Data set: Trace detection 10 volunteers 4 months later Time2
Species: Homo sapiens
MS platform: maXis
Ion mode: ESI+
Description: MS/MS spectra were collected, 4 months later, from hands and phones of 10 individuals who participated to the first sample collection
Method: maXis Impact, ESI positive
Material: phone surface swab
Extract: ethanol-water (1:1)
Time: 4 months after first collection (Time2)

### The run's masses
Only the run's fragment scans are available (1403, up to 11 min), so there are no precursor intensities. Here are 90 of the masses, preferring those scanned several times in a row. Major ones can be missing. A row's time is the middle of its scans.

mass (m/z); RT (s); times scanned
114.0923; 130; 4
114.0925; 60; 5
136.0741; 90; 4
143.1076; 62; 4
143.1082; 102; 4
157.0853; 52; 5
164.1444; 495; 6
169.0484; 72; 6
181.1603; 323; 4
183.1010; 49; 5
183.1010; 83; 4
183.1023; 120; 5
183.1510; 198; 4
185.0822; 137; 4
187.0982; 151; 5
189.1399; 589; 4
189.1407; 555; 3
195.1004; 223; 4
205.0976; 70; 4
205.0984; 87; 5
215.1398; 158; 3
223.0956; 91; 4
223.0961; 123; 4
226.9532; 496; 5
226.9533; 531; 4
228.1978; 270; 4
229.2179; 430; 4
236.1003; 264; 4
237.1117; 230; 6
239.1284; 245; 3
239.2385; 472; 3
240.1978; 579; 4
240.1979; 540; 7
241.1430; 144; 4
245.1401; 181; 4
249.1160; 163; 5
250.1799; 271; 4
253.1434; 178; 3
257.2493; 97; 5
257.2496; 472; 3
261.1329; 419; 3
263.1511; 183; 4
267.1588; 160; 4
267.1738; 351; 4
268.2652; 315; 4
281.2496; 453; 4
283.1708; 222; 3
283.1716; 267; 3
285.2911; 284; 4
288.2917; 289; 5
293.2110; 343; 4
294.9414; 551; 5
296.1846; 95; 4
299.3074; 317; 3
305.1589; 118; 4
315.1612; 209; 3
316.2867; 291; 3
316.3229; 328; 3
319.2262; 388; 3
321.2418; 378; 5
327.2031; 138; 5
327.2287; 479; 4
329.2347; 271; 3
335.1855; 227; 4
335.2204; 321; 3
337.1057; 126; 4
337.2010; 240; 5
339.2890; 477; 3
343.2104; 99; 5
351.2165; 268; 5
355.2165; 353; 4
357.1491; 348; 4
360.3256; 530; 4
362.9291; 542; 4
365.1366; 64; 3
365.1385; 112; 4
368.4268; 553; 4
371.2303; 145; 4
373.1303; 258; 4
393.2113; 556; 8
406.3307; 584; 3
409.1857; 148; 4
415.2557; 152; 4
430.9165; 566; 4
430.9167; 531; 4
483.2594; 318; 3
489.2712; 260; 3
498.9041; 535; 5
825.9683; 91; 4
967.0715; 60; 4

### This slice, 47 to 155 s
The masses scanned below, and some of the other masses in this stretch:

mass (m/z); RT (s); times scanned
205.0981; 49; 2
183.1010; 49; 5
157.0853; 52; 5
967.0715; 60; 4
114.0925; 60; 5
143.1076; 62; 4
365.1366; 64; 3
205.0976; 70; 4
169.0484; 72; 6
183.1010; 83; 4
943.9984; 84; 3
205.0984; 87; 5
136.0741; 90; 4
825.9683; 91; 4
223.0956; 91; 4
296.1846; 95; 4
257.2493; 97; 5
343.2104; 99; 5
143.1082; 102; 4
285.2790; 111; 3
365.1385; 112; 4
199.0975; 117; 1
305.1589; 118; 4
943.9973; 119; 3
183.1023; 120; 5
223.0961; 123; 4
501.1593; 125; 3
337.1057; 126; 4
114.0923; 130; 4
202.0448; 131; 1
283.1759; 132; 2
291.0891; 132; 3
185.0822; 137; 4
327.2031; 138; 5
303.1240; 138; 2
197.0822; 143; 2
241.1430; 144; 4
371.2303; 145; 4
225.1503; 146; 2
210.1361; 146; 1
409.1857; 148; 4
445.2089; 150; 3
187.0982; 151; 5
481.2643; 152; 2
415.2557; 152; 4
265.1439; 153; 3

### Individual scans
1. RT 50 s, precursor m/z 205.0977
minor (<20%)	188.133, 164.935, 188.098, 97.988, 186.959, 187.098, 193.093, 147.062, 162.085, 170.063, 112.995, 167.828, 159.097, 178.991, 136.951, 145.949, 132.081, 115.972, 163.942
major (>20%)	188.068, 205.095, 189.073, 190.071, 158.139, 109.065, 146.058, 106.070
Ion formula probably C11H13N2O2+. Some main peaks are unassigned, so the spectrum may be mixed.

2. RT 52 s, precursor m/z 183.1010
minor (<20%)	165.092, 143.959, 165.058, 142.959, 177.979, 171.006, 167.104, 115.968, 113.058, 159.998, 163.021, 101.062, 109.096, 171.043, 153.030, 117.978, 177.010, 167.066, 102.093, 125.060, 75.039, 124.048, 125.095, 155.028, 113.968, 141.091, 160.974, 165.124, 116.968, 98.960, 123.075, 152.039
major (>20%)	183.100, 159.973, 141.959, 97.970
Ion formula probably C10H15O3+. This scan alone may not settle the call. Some main peaks are unassigned, so the spectrum may be mixed.

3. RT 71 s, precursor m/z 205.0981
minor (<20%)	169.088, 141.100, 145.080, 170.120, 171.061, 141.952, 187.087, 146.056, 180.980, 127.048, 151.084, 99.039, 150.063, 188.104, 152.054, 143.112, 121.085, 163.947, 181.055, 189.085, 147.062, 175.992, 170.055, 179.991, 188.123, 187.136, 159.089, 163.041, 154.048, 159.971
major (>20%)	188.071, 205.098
Ion formula probably C11H13N2O2+.
Fragment ions: 205.098: precursor; 188.071: C11H10NO2+ loss of NH3; 187.087: C11H11N2O+ loss of H2O

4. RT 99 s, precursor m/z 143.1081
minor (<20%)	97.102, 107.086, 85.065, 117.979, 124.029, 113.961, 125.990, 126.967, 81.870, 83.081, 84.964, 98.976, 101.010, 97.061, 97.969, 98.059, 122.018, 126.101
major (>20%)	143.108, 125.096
The ion is C8H15O2+.

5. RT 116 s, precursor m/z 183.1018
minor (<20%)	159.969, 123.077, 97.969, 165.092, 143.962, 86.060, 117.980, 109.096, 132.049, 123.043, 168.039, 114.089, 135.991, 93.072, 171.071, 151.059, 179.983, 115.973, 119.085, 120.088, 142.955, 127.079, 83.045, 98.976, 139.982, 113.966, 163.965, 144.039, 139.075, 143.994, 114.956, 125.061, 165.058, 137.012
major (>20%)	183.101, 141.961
Ion formula probably C10H15O3+. Some main peaks are unassigned, so the spectrum may be mixed.

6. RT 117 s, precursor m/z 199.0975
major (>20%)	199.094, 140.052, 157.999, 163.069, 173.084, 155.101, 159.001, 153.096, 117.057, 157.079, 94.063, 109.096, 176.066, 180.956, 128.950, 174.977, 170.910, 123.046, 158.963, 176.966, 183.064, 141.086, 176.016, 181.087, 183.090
Ion formula probably C10H15O4+. This scan alone may not settle the call. Some main peaks are unassigned, so the spectrum may be mixed.

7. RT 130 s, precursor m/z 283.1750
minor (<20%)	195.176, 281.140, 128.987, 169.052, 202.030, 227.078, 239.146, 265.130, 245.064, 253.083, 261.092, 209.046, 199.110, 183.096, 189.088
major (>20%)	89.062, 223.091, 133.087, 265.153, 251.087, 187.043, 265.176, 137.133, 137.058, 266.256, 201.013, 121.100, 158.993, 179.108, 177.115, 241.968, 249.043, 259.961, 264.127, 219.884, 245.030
Ion formula probably C12H27O7+. Possibly formed in the source. Some main peaks are unassigned, so the spectrum may be mixed.

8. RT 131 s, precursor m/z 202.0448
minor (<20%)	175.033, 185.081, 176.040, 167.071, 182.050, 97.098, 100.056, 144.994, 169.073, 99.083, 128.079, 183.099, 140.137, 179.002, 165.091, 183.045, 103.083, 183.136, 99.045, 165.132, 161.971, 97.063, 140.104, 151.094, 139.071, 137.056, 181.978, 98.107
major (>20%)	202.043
Tentatively Thiabendazole, c1ccc2[nH]c(-c3cscn3)nc2c1 (C10H7N3S, [M+H]+).

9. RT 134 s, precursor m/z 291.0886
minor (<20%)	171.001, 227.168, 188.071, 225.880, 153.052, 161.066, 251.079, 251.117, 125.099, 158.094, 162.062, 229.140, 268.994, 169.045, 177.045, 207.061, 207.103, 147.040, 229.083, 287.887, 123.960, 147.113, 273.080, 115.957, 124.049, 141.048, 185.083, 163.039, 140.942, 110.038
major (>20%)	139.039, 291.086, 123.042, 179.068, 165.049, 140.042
The ion is C15H15O6+. Some main peaks are unassigned, so the spectrum may be mixed.

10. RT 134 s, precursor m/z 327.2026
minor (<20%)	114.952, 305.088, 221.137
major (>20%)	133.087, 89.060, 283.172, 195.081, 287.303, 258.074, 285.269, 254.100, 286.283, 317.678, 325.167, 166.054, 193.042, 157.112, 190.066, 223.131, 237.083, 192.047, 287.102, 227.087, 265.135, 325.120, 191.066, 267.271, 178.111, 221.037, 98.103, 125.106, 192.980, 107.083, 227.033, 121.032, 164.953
Tentatively heptaethylene glycol, OCCOCCOCCOCCOCCOCCOCCO (C14H30O8, [M+H]+). Some main peaks are unassigned, so the spectrum may be mixed.

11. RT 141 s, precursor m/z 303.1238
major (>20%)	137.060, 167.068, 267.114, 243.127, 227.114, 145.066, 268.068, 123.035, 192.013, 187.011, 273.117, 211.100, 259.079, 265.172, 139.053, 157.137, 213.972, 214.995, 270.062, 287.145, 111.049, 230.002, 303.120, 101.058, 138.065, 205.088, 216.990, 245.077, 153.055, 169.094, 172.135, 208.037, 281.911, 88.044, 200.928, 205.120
Ion formula probably C17H19O5+. This scan alone may not settle the call. Some main peaks are unassigned, so the spectrum may be mixed.

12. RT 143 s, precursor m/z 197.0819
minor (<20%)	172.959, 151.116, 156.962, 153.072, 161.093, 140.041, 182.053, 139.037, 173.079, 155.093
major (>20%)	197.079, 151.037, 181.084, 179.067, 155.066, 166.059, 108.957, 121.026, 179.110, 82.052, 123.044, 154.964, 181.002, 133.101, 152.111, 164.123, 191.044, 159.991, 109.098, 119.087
Ion formula probably C10H13O4+. Some main peaks are unassigned, so the spectrum may be mixed.

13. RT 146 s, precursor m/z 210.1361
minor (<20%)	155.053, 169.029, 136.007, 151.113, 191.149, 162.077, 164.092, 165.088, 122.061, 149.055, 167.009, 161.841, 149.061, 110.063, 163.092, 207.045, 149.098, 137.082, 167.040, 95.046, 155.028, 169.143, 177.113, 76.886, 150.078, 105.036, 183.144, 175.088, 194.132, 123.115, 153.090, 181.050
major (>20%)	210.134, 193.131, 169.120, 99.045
Tentatively minoxidil, N=c1nc(N2CCCCC2)cc(N)n1O (C9H15N5O, [M+H]+).

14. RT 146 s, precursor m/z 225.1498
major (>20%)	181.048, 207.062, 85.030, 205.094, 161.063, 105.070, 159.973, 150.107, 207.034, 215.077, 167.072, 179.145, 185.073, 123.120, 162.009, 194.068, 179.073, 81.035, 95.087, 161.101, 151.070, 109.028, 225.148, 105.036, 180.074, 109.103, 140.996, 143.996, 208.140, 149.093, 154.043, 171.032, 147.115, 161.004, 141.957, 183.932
Ion formula probably C13H21O3+. This scan alone may not settle the call. Some main peaks are unassigned, so the spectrum may be mixed.

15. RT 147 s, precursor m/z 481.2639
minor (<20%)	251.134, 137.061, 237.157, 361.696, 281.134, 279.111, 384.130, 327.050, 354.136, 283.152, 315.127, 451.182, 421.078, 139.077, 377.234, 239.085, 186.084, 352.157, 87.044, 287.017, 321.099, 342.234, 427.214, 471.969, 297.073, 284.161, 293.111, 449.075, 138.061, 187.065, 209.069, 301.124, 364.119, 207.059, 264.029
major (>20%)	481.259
Ion formula probably C20H42NaO11+. Another ion of the same compound would help confirm this.

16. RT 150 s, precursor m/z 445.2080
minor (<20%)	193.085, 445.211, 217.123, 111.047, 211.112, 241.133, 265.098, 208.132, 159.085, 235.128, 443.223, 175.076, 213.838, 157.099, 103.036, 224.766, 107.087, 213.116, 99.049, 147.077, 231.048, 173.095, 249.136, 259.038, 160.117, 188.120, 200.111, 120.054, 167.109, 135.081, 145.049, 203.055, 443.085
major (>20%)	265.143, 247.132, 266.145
[M+H]+ of C21H32O10; a weak lead is dihydrophaseic acid 4-O-glucoside, CC(C=CC1(O)C2(C)COC1(C)CC(OC1OC(CO)C(O)C(O)C1O)C2)=CC(=O)O or something close to it.
Fragment ions: 445.211: precursor; 265.143: C15H21O4+; 247.132: C15H19O3+; 231.048: C9H11O7+; 217.123: C14H17O2+; 211.112: C15H15O+; 203.055: C8H11O6+; 193.085: C11H13O3+; 175.076: C11H11O2+; 173.095: C12H13O+; 145.049: C6H9O4+; 135.081: C9H11O+; 107.087: C8H11+
Ranked candidates for C21H32O10 [M+H]+: dihydrophaseic acid 4-O-glucoside, CC(C=CC1(O)C2(C)COC1(C)CC(OC1OC(CO)C(O)C(O)C1O)C2)=CC(=O)O: 43%; other: 57%

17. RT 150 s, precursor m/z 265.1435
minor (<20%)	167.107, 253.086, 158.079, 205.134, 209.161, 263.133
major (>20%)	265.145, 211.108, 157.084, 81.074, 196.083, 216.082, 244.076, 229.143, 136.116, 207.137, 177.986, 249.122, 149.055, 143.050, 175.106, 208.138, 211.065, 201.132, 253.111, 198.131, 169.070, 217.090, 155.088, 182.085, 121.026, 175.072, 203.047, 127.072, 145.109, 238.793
Ion formula probably C15H21O4+. This scan alone may not settle the call. Some main peaks are unassigned, so the spectrum may be mixed.

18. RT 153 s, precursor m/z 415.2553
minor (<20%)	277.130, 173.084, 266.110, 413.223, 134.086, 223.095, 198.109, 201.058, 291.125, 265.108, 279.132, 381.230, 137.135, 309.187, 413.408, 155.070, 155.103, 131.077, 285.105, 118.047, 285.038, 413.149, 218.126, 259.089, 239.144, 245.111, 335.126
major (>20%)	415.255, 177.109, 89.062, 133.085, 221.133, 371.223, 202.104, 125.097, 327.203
The ion is C18H39O10+. This scan alone may not settle the call. Some main peaks are unassigned, so the spectrum may be mixed.

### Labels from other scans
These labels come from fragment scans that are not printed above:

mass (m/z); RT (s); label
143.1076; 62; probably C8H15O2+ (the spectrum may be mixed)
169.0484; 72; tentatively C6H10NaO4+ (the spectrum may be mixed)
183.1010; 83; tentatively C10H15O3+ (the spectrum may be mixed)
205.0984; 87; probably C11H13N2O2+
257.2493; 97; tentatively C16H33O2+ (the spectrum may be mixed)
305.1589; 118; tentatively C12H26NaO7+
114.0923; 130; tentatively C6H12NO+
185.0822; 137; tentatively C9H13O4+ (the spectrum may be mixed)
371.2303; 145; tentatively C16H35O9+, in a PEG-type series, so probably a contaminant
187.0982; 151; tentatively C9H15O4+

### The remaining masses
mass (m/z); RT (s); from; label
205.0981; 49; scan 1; tentatively C11H13N2O2+ (the spectrum may be mixed)
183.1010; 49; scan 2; tentatively C10H15O3+ (the spectrum may be mixed)
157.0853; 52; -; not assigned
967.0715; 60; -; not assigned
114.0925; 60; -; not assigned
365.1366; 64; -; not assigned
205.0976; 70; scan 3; tentatively C11H13N2O2+
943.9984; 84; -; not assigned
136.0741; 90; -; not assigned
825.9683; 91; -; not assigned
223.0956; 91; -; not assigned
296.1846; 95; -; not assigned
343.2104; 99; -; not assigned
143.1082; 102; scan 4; probably C8H15O2+
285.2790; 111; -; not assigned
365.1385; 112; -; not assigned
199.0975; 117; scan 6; tentatively C10H15O4+ (the spectrum may be mixed)
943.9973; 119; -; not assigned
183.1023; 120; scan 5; tentatively C10H15O3+ (the spectrum may be mixed)
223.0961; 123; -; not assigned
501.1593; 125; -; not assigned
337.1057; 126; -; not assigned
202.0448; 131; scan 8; tentatively Thiabendazole, C10H7N3S [M+H]+
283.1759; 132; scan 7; tentatively C12H27O7+ (the spectrum may be mixed), in a PEG-type series, so probably a contaminant
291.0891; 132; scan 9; probably C15H15O6+ (the spectrum may be mixed)
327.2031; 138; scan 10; tentatively heptaethylene glycol, C14H30O8 [M+H]+ (the spectrum may be mixed), usually a lab contaminant
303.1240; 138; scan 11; tentatively C17H19O5+ (the spectrum may be mixed)
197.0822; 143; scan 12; tentatively C10H13O4+ (the spectrum may be mixed)
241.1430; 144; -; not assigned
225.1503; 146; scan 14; tentatively C13H21O3+ (the spectrum may be mixed)
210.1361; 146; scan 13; tentatively minoxidil, C9H15N5O [M+H]+
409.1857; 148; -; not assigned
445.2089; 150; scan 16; tentatively dihydrophaseic acid 4-O-glucoside or an isomer, C21H32O10 [M+H]+
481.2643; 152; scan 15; tentatively C20H42NaO11+
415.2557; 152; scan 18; probably C18H39O10+ (the spectrum may be mixed), in a PEG-type series, so probably a contaminant
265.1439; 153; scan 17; tentatively C15H21O4+ (the spectrum may be mixed)